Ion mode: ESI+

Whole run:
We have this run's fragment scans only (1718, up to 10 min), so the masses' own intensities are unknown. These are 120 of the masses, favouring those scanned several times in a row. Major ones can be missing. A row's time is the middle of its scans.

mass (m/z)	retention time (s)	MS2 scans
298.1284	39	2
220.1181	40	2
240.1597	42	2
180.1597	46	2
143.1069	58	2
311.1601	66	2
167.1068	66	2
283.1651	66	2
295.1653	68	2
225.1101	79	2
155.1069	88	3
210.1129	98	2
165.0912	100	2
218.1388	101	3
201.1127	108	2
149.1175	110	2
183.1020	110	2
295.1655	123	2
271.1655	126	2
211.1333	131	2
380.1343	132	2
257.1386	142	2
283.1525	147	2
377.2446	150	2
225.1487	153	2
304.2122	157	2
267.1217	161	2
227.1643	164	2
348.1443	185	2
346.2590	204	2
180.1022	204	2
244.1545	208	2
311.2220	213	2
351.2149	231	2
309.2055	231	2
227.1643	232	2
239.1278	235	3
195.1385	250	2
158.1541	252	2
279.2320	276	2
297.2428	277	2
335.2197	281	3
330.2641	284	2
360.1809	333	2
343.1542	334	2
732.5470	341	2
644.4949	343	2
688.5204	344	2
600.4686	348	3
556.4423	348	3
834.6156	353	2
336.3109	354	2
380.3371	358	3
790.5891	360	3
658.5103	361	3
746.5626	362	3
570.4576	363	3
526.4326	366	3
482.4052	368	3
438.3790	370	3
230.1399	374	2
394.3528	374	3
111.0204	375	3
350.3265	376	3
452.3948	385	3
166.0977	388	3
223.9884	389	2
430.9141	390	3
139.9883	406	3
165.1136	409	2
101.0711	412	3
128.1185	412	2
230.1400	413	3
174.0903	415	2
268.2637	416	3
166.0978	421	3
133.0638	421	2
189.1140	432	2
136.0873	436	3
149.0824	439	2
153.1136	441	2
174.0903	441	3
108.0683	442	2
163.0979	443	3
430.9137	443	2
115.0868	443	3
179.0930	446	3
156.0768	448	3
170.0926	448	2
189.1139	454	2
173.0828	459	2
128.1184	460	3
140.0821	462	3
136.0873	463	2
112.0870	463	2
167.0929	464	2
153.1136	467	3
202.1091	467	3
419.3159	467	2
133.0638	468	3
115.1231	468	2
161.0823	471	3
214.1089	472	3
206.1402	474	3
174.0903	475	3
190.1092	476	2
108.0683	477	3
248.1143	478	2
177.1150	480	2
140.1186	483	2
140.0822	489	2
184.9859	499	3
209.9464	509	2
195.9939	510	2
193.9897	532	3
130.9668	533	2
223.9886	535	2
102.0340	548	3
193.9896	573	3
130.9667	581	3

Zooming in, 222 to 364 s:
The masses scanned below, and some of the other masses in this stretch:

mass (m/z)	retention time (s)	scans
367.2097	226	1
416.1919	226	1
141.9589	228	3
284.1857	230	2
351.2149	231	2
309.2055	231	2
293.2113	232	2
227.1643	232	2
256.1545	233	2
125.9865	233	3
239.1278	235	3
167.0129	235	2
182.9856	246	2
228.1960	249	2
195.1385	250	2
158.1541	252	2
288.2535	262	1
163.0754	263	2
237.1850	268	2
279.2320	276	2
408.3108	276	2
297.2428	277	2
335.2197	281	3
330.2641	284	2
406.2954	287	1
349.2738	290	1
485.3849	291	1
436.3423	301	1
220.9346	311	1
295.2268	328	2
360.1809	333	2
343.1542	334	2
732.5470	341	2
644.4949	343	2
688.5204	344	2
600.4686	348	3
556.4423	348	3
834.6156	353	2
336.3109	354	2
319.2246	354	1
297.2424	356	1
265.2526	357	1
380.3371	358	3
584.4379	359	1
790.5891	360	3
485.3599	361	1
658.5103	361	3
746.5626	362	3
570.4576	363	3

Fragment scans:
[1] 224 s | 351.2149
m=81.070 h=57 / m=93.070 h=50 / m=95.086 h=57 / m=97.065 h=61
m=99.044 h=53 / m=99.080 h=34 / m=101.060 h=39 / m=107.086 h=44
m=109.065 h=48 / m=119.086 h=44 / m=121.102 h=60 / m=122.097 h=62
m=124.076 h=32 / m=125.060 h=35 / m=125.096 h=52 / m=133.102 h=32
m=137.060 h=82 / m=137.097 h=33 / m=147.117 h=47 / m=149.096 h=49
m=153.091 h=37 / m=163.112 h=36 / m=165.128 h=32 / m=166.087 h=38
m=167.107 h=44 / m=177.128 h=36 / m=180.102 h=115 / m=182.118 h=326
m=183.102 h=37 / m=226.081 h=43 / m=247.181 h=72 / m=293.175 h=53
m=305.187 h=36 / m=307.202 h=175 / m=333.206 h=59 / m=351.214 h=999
Likely formula C18H32O5 ([M+Na]+, ion C18H32NaO5+). Another ion of the same compound would help confirm this. Estimated probability 0.85.
Peaks:
- 81.070 C6H9+
- 93.070 C7H9+
- 95.086 C7H11+
- 97.065 C6H9O+
- 99.044 C5H7O2+
- 99.080 C6H11O+
- 101.060 C5H9O2+
- 107.086 C8H11+
- 109.065 C7H9O+
- 119.086 C9H11+
- 121.102 C9H13+
- 125.060 C7H9O2+
- 125.096 C8H13O+
- 133.102 C10H13+
- 137.060 C8H9O2+
- 137.097 C9H13O+
- 147.117 C11H15+
- 149.096 C10H13O+
- 153.091 C9H13O2+
- 163.112 C11H15O+
- 165.128 C11H17O+
- 167.107 C10H15O2+
- 177.128 C12H17O+
- 183.102 C10H15O3+
- 351.214 precursor

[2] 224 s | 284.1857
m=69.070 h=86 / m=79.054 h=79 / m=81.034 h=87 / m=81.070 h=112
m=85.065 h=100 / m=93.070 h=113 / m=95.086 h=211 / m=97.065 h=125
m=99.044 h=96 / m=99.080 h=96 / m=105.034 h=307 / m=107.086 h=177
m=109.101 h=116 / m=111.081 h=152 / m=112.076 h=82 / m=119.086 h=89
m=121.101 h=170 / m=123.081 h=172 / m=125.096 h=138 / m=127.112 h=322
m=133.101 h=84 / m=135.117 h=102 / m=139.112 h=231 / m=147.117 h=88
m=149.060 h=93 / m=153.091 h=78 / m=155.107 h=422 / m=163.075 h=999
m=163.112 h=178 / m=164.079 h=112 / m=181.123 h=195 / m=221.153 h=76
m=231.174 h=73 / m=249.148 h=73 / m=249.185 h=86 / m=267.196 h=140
Likely formula C15H22O4 ([M+NH4]+, ion C15H26NO4+). Estimated probability 0.95. Likely class: Benzene and substituted derivatives.
Peaks:
- 69.070 C5H9+
- 79.054 C6H7+
- 81.034 C5H5O+
- 81.070 C6H9+
- 85.065 C5H9O+
- 93.070 C7H9+
- 95.086 C7H11+
- 97.065 C6H9O+
- 99.044 C5H7O2+
- 99.080 C6H11O+
- 105.034 C7H5O+
- 107.086 C8H11+
- 109.101 C8H13+
- 111.081 C7H11O+
- 119.086 C9H11+
- 121.101 C9H13+
- 123.081 C8H11O+
- 125.096 C8H13O+
- 127.112 C8H15O+
- 133.101 C10H13+
- 135.117 C10H15+
- 139.112 C9H15O+
- 147.117 C11H15+
- 149.060 C9H9O2+
- 153.091 C9H13O2+
- 155.107 C9H15O2+
- 163.112 C11H15O+
- 181.123 C11H17O2+

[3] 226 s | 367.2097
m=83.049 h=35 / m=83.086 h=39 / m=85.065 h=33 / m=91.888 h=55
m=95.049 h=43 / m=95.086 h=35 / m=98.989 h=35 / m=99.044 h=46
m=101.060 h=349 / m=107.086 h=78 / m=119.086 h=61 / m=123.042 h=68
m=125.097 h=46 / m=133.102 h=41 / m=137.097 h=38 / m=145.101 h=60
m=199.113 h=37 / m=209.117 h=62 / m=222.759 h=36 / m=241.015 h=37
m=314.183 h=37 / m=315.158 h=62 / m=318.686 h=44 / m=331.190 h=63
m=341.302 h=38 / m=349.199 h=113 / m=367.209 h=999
Best ion formula, uncertain: C18H32NaO6+. Estimated probability 0.81.
Peaks:
- 83.049 C5H7O+
- 83.086 C6H11+
- 85.065 C5H9O+
- 95.049 C6H7O+
- 95.086 C7H11+
- 99.044 C5H7O2+
- 101.060 C5H9O2+
- 107.086 C8H11+
- 119.086 C9H11+
- 123.042 C5H8NaO2+
- 125.097 C8H13O+
- 133.102 C10H13+
- 137.097 C9H13O+
- 145.101 C11H13+
- 199.113 C14H15O+
- 209.117 C12H17O3+
- 349.199 C18H30NaO5+
- 367.209 precursor

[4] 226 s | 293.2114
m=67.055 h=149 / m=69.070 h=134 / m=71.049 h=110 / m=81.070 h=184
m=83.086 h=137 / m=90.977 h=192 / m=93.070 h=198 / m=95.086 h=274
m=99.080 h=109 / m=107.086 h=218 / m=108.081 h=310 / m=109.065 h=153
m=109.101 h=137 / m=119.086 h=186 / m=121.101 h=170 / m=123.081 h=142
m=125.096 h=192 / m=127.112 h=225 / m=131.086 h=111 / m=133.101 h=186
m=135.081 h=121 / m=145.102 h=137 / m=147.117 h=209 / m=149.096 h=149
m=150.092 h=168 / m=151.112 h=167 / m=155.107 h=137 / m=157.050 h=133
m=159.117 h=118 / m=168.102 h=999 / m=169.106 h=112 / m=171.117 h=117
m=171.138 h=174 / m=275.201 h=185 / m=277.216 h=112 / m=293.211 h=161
Likely formula C18H28O3 ([M+H]+, ion C18H29O3+). Estimated probability 0.78.
Peaks:
- 67.055 C5H7+
- 69.070 C5H9+
- 71.049 C4H7O+
- 81.070 C6H9+
- 83.086 C6H11+
- 93.070 C7H9+
- 95.086 C7H11+
- 99.080 C6H11O+
- 107.086 C8H11+
- 109.065 C7H9O+
- 109.101 C8H13+
- 119.086 C9H11+
- 121.101 C9H13+
- 123.081 C8H11O+
- 125.096 C8H13O+
- 127.112 C8H15O+
- 131.086 C10H11+
- 133.101 C10H13+
- 135.081 C9H11O+
- 145.102 C11H13+
- 147.117 C11H15+
- 149.096 C10H13O+
- 151.112 C10H15O+
- 155.107 C9H15O2+
- 159.117 C12H15+
- 171.138 C10H19O2+
- 275.201 C18H27O2+
- 293.211 precursor

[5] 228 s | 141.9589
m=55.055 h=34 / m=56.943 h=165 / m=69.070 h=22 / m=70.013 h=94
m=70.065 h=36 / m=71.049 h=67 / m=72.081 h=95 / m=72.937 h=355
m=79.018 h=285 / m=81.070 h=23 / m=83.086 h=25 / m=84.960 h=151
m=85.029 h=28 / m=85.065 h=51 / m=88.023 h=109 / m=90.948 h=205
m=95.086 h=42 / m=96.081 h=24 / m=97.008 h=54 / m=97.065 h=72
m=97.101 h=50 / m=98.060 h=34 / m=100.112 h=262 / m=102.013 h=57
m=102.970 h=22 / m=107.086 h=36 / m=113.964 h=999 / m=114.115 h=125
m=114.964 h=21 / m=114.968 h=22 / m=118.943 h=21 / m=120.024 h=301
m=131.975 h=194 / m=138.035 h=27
Reads as iron adduct ion (FeC3H4NO2+). Estimated probability 0.97.

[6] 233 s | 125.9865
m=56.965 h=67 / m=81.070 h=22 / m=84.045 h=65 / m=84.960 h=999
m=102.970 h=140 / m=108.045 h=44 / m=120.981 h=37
Reads as calcium adduct ion (CaC3H4NO2+). Estimated probability 0.65.

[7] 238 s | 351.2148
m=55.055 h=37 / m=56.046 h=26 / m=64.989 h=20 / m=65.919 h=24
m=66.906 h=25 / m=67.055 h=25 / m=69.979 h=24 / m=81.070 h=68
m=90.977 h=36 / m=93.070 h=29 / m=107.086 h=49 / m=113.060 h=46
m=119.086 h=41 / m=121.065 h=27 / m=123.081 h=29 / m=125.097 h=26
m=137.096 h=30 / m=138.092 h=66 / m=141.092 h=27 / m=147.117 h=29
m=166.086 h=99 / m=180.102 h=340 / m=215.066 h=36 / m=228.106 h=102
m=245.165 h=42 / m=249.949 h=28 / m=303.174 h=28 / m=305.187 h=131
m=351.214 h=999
Best ion formula, uncertain: C18H32NaO5+. Another ion of the same compound would help confirm this.

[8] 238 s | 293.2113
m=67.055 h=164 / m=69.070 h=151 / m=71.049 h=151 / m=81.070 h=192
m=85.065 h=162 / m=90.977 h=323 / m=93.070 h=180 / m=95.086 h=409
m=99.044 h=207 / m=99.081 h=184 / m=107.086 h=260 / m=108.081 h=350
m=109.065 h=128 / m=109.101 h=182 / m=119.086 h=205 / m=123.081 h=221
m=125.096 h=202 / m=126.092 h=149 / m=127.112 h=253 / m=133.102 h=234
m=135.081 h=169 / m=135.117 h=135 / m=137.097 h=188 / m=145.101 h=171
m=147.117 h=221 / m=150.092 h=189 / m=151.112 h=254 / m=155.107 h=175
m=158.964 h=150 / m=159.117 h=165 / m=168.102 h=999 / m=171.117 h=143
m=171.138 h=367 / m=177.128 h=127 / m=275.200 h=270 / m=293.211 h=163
Likely formula C18H28O3 ([M+H]+, ion C18H29O3+). Estimated probability 0.72.
Peaks:
- 67.055 C5H7+
- 69.070 C5H9+
- 71.049 C4H7O+
- 81.070 C6H9+
- 85.065 C5H9O+
- 93.070 C7H9+
- 95.086 C7H11+
- 99.044 C5H7O2+
- 99.081 C6H11O+
- 107.086 C8H11+
- 109.065 C7H9O+
- 109.101 C8H13+
- 119.086 C9H11+
- 123.081 C8H11O+
- 125.096 C8H13O+
- 127.112 C8H15O+
- 133.102 C10H13+
- 135.081 C9H11O+
- 135.117 C10H15+
- 137.097 C9H13O+
- 145.101 C11H13+
- 147.117 C11H15+
- 151.112 C10H15O+
- 155.107 C9H15O2+
- 159.117 C12H15+
- 171.138 C10H19O2+
- 177.128 C12H17O+
- 275.200 C18H27O2+
- 293.211 precursor

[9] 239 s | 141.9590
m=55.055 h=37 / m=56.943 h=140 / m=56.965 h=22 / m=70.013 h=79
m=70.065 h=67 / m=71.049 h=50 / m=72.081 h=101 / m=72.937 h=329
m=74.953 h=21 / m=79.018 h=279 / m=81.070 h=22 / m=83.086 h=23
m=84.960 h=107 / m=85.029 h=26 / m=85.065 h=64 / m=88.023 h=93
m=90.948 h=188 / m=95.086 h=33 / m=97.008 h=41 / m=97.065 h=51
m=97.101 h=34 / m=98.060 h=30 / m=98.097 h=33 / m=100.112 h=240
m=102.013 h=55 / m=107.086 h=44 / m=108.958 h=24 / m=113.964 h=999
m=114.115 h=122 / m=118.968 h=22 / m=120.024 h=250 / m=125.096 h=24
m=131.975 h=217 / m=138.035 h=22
Reads as iron adduct ion (FeC3H4NO2+). Estimated probability 0.97.

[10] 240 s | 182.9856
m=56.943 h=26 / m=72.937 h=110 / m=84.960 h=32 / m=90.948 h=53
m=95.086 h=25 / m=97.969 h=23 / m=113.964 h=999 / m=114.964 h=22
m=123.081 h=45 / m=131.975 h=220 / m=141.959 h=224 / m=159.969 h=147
Likely inorganic or metal-containing ion. Estimated probability 0.80.

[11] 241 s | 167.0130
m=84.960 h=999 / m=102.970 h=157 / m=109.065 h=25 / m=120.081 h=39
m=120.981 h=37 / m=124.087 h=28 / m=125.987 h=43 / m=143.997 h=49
Likely inorganic or metal-containing ion. Estimated probability 0.80.

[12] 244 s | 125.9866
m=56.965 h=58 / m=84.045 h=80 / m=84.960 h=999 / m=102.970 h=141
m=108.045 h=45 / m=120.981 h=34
Reads as calcium adduct ion (CaC3H4NO2+). Estimated probability 0.65.

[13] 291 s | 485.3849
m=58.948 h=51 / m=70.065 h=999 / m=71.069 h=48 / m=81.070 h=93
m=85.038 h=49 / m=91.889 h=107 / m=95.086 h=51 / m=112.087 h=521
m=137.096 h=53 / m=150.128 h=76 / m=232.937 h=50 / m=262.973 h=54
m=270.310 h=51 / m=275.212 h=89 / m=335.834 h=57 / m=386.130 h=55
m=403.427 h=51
Fragments with one fitting formula: 150.128 C10H16N+, 137.096 C9H13O+, 112.087 C5H10N3+, 95.086 C7H11+, 81.070 C6H9+, 70.065 C4H8N+. Commonly read as 70.065 (proline immonium), though other structures fit. Formula candidates: C29H49N4O2+, score 0.30. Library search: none.

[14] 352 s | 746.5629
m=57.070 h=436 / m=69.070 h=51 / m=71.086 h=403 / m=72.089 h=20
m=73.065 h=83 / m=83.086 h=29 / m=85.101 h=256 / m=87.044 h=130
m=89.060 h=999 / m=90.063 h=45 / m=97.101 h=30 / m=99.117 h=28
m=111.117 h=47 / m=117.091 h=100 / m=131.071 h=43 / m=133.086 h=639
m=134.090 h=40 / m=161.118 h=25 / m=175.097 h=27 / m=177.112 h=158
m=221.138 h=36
Likely formula C37H76O13 ([M+NH4]+, ion C37H80NO13+). Estimated probability 0.98.
Peaks:
- 57.070 C4H9+
- 69.070 C5H9+
- 71.086 C5H11+
- 73.065 C4H9O+
- 85.101 C6H13+
- 87.044 C4H7O2+
- 89.060 C4H9O2+
- 111.117 C8H15+
- 117.091 C6H13O2+
- 131.071 C6H11O3+
- 133.086 C6H13O3+
- 177.112 C8H17O4+

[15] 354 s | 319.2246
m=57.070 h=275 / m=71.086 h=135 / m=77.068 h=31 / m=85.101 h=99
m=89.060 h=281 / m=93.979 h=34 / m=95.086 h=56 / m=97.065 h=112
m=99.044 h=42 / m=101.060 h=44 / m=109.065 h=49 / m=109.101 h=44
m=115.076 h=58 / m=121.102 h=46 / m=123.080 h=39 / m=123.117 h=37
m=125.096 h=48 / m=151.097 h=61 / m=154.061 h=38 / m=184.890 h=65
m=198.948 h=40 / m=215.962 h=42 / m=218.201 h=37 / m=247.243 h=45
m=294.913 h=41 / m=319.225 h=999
The ion is C18H32NaO3+. Another ion of the same compound would help confirm this. Estimated probability 0.97.
Peaks:
- 57.070 C4H9+
- 71.086 C5H11+
- 85.101 C6H13+
- 95.086 C7H11+
- 97.065 C6H9O+
- 99.044 C5H7O2+
- 101.060 C5H9O2+
- 109.065 C7H9O+
- 109.101 C8H13+
- 115.076 C6H11O2+
- 121.102 C9H13+
- 123.080 C8H11O+
- 123.117 C9H15+
- 125.096 C8H13O+
- 319.225 precursor

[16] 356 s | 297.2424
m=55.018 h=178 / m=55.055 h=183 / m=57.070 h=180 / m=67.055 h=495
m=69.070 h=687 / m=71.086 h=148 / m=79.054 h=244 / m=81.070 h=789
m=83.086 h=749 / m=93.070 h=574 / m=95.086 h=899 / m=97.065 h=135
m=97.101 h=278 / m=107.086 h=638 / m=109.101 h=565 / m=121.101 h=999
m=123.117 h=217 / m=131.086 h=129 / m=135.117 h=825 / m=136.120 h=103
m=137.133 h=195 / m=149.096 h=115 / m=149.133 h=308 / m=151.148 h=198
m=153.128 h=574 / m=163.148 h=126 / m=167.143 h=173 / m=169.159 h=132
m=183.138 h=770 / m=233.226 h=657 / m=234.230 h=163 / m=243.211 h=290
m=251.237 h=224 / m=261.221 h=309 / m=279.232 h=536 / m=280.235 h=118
The ion is C18H33O3+. Estimated probability 1.00.
Peaks:
- 55.018 C3H3O+
- 55.055 C4H7+
- 57.070 C4H9+
- 67.055 C5H7+
- 69.070 C5H9+
- 71.086 C5H11+
- 79.054 C6H7+
- 81.070 C6H9+
- 83.086 C6H11+
- 93.070 C7H9+
- 95.086 C7H11+
- 97.065 C6H9O+
- 97.101 C7H13+
- 107.086 C8H11+
- 109.101 C8H13+
- 121.101 C9H13+
- 123.117 C9H15+
- 131.086 C10H11+
- 135.117 C10H15+
- 137.133 C10H17+
- 149.096 C10H13O+
- 149.133 C11H17+
- 151.148 C11H19+
- 153.128 C10H17O+
- 163.148 C12H19+
- 167.143 C11H19O+
- 169.159 C11H21O+
- 183.138 C11H19O2+
- 233.226 C17H29+
- 243.211 C18H27+
- 251.237 C17H31O+
- 261.221 C18H29O+
- 279.232 C18H31O2+

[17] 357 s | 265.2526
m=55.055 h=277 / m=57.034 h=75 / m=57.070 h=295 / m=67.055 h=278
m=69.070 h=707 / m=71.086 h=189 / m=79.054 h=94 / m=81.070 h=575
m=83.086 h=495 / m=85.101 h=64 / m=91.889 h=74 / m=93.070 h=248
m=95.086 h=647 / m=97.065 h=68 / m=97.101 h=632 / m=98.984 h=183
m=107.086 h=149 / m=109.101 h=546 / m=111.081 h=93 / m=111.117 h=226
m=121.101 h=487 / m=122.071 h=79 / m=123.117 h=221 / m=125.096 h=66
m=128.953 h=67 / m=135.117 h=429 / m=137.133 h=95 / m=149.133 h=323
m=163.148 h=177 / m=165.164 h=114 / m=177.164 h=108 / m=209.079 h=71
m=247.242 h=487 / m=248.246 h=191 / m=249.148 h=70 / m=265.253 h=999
The ion is C18H33O+. Estimated probability 1.00.
Peaks:
- 55.055 C4H7+
- 57.034 C3H5O+
- 57.070 C4H9+
- 67.055 C5H7+
- 69.070 C5H9+
- 71.086 C5H11+
- 79.054 C6H7+
- 81.070 C6H9+
- 83.086 C6H11+
- 85.101 C6H13+
- 93.070 C7H9+
- 95.086 C7H11+
- 97.065 C6H9O+
- 97.101 C7H13+
- 107.086 C8H11+
- 109.101 C8H13+
- 111.081 C7H11O+
- 111.117 C8H15+
- 121.101 C9H13+
- 123.117 C9H15+
- 125.096 C8H13O+
- 135.117 C10H15+
- 137.133 C10H17+
- 149.133 C11H17+
- 163.148 C12H19+
- 165.164 C12H21+
- 177.164 C13H21+
- 247.242 C18H31+
- 265.253 precursor

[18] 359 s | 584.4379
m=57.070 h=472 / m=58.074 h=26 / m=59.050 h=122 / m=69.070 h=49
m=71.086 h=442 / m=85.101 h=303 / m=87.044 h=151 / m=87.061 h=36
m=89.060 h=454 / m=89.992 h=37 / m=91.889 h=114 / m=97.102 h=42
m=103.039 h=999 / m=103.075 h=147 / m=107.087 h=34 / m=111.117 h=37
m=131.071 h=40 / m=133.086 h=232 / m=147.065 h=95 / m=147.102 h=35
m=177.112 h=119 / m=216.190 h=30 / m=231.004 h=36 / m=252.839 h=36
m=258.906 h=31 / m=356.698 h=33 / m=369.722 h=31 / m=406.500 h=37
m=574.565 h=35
Likely formula C29H58O10 ([M+NH4]+, ion C29H62NO10+). Estimated probability 0.97.
Chance of each structure for C29H58O10 [M+NH4]+:
- 50% CCCCCCCCCCCCCOCCOCCOCCOCCOCCOCCOCCOCC(=O)O
- 50% other
Peaks:
- 57.070 C4H9+
- 59.050 C3H7O+
- 69.070 C5H9+
- 71.086 C5H11+
- 85.101 C6H13+
- 87.044 C4H7O2+
- 89.060 C4H9O2+
- 97.102 C7H13+
- 103.039 C4H7O3+
- 103.075 C5H11O2+
- 133.086 C6H13O3+
- 147.065 C6H11O4+
- 177.112 C8H17O4+

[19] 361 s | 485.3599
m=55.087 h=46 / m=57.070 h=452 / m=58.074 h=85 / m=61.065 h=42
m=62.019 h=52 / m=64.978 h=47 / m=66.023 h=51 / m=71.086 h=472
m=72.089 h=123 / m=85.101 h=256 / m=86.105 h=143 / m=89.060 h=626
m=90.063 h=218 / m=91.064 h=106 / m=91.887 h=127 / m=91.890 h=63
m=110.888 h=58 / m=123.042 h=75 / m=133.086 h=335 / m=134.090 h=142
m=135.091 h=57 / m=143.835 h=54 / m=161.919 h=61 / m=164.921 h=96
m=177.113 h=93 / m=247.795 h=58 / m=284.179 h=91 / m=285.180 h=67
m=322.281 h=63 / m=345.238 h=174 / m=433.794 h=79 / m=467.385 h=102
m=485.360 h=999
Likely formula C29H50O4 ([M+Na]+, ion C29H50NaO4+). Another ion of the same compound would help confirm this. Estimated probability 0.90.
Peaks:
- 57.070 C4H9+
- 61.065 C3H9O+
- 71.086 C5H11+
- 85.101 C6H13+
- 123.042 C5H8NaO2+
- 485.360 precursor

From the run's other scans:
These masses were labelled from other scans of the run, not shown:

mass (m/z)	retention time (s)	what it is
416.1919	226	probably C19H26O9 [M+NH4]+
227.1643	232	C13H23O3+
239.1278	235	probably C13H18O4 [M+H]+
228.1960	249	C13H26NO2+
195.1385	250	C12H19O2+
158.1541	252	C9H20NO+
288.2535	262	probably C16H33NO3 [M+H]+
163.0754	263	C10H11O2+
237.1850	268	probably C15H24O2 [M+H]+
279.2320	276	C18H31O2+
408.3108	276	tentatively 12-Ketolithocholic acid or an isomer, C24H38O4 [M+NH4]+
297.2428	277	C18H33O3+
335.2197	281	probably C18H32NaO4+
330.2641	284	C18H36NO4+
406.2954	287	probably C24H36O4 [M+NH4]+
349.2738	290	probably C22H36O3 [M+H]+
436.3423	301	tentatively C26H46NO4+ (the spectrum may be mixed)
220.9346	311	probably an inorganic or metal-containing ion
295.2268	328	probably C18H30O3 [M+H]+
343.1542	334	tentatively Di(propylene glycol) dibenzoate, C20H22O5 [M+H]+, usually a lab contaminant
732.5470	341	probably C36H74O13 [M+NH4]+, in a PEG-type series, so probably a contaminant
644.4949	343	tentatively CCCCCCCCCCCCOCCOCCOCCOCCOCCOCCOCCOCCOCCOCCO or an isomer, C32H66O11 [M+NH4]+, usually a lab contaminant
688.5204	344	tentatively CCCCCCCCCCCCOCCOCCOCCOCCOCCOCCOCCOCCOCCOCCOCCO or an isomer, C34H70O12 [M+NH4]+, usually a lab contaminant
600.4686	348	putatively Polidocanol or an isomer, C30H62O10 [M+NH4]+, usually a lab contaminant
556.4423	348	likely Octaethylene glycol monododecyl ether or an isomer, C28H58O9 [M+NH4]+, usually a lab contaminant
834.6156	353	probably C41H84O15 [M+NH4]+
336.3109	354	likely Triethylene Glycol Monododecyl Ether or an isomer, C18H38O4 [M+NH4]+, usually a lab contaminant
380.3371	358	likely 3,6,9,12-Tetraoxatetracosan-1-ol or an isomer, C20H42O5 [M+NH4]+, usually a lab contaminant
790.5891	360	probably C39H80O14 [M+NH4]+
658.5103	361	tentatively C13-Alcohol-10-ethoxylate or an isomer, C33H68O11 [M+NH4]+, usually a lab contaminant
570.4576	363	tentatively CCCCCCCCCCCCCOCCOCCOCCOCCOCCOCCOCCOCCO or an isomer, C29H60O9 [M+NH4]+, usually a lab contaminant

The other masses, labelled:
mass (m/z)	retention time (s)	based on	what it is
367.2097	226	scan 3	tentatively C18H32NaO6+
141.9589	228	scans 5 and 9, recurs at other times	probably an iron adduct ion (perhaps background, or a peak's tail)
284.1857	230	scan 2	probably C15H22O4 [M+NH4]+
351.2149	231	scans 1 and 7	probably C18H32O5 [M+Na]+
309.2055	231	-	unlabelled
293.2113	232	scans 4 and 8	probably C18H28O3 [M+H]+
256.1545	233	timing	probably [M+NH4]+ of the molecule that gives 239.1278 (C13H18O4)
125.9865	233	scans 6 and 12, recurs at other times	probably a calcium adduct ion (perhaps background, or a peak's tail)
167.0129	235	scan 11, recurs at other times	probably an inorganic or metal-containing ion (perhaps background, or a peak's tail)
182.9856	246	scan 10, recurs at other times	probably an inorganic or metal-containing ion (perhaps background, or a peak's tail)
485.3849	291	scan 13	unlabelled
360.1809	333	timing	probably [M+NH4]+ of the molecule that gives 343.1542 (tentatively Di(propylene glycol) dibenzoate), usually a lab contaminant
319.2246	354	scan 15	probably C18H32NaO3+
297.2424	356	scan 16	C18H33O3+
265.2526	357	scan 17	C18H33O+
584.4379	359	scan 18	probably C29H58O10 [M+NH4]+
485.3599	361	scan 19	probably C29H50O4 [M+Na]+
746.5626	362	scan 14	probably C37H76O13 [M+NH4]+

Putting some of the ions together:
- At 235 s, 2 masses probably come from one molecule, C13H18O4: 239.1278 [M+H]+ and 256.1545 [M+NH4]+.
- At 334 s, 2 masses probably come from one molecule, tentatively Di(propylene glycol) dibenzoate (C20H22O5), usually a lab contaminant: 343.1542 [M+H]+ and 360.1809 [M+NH4]+.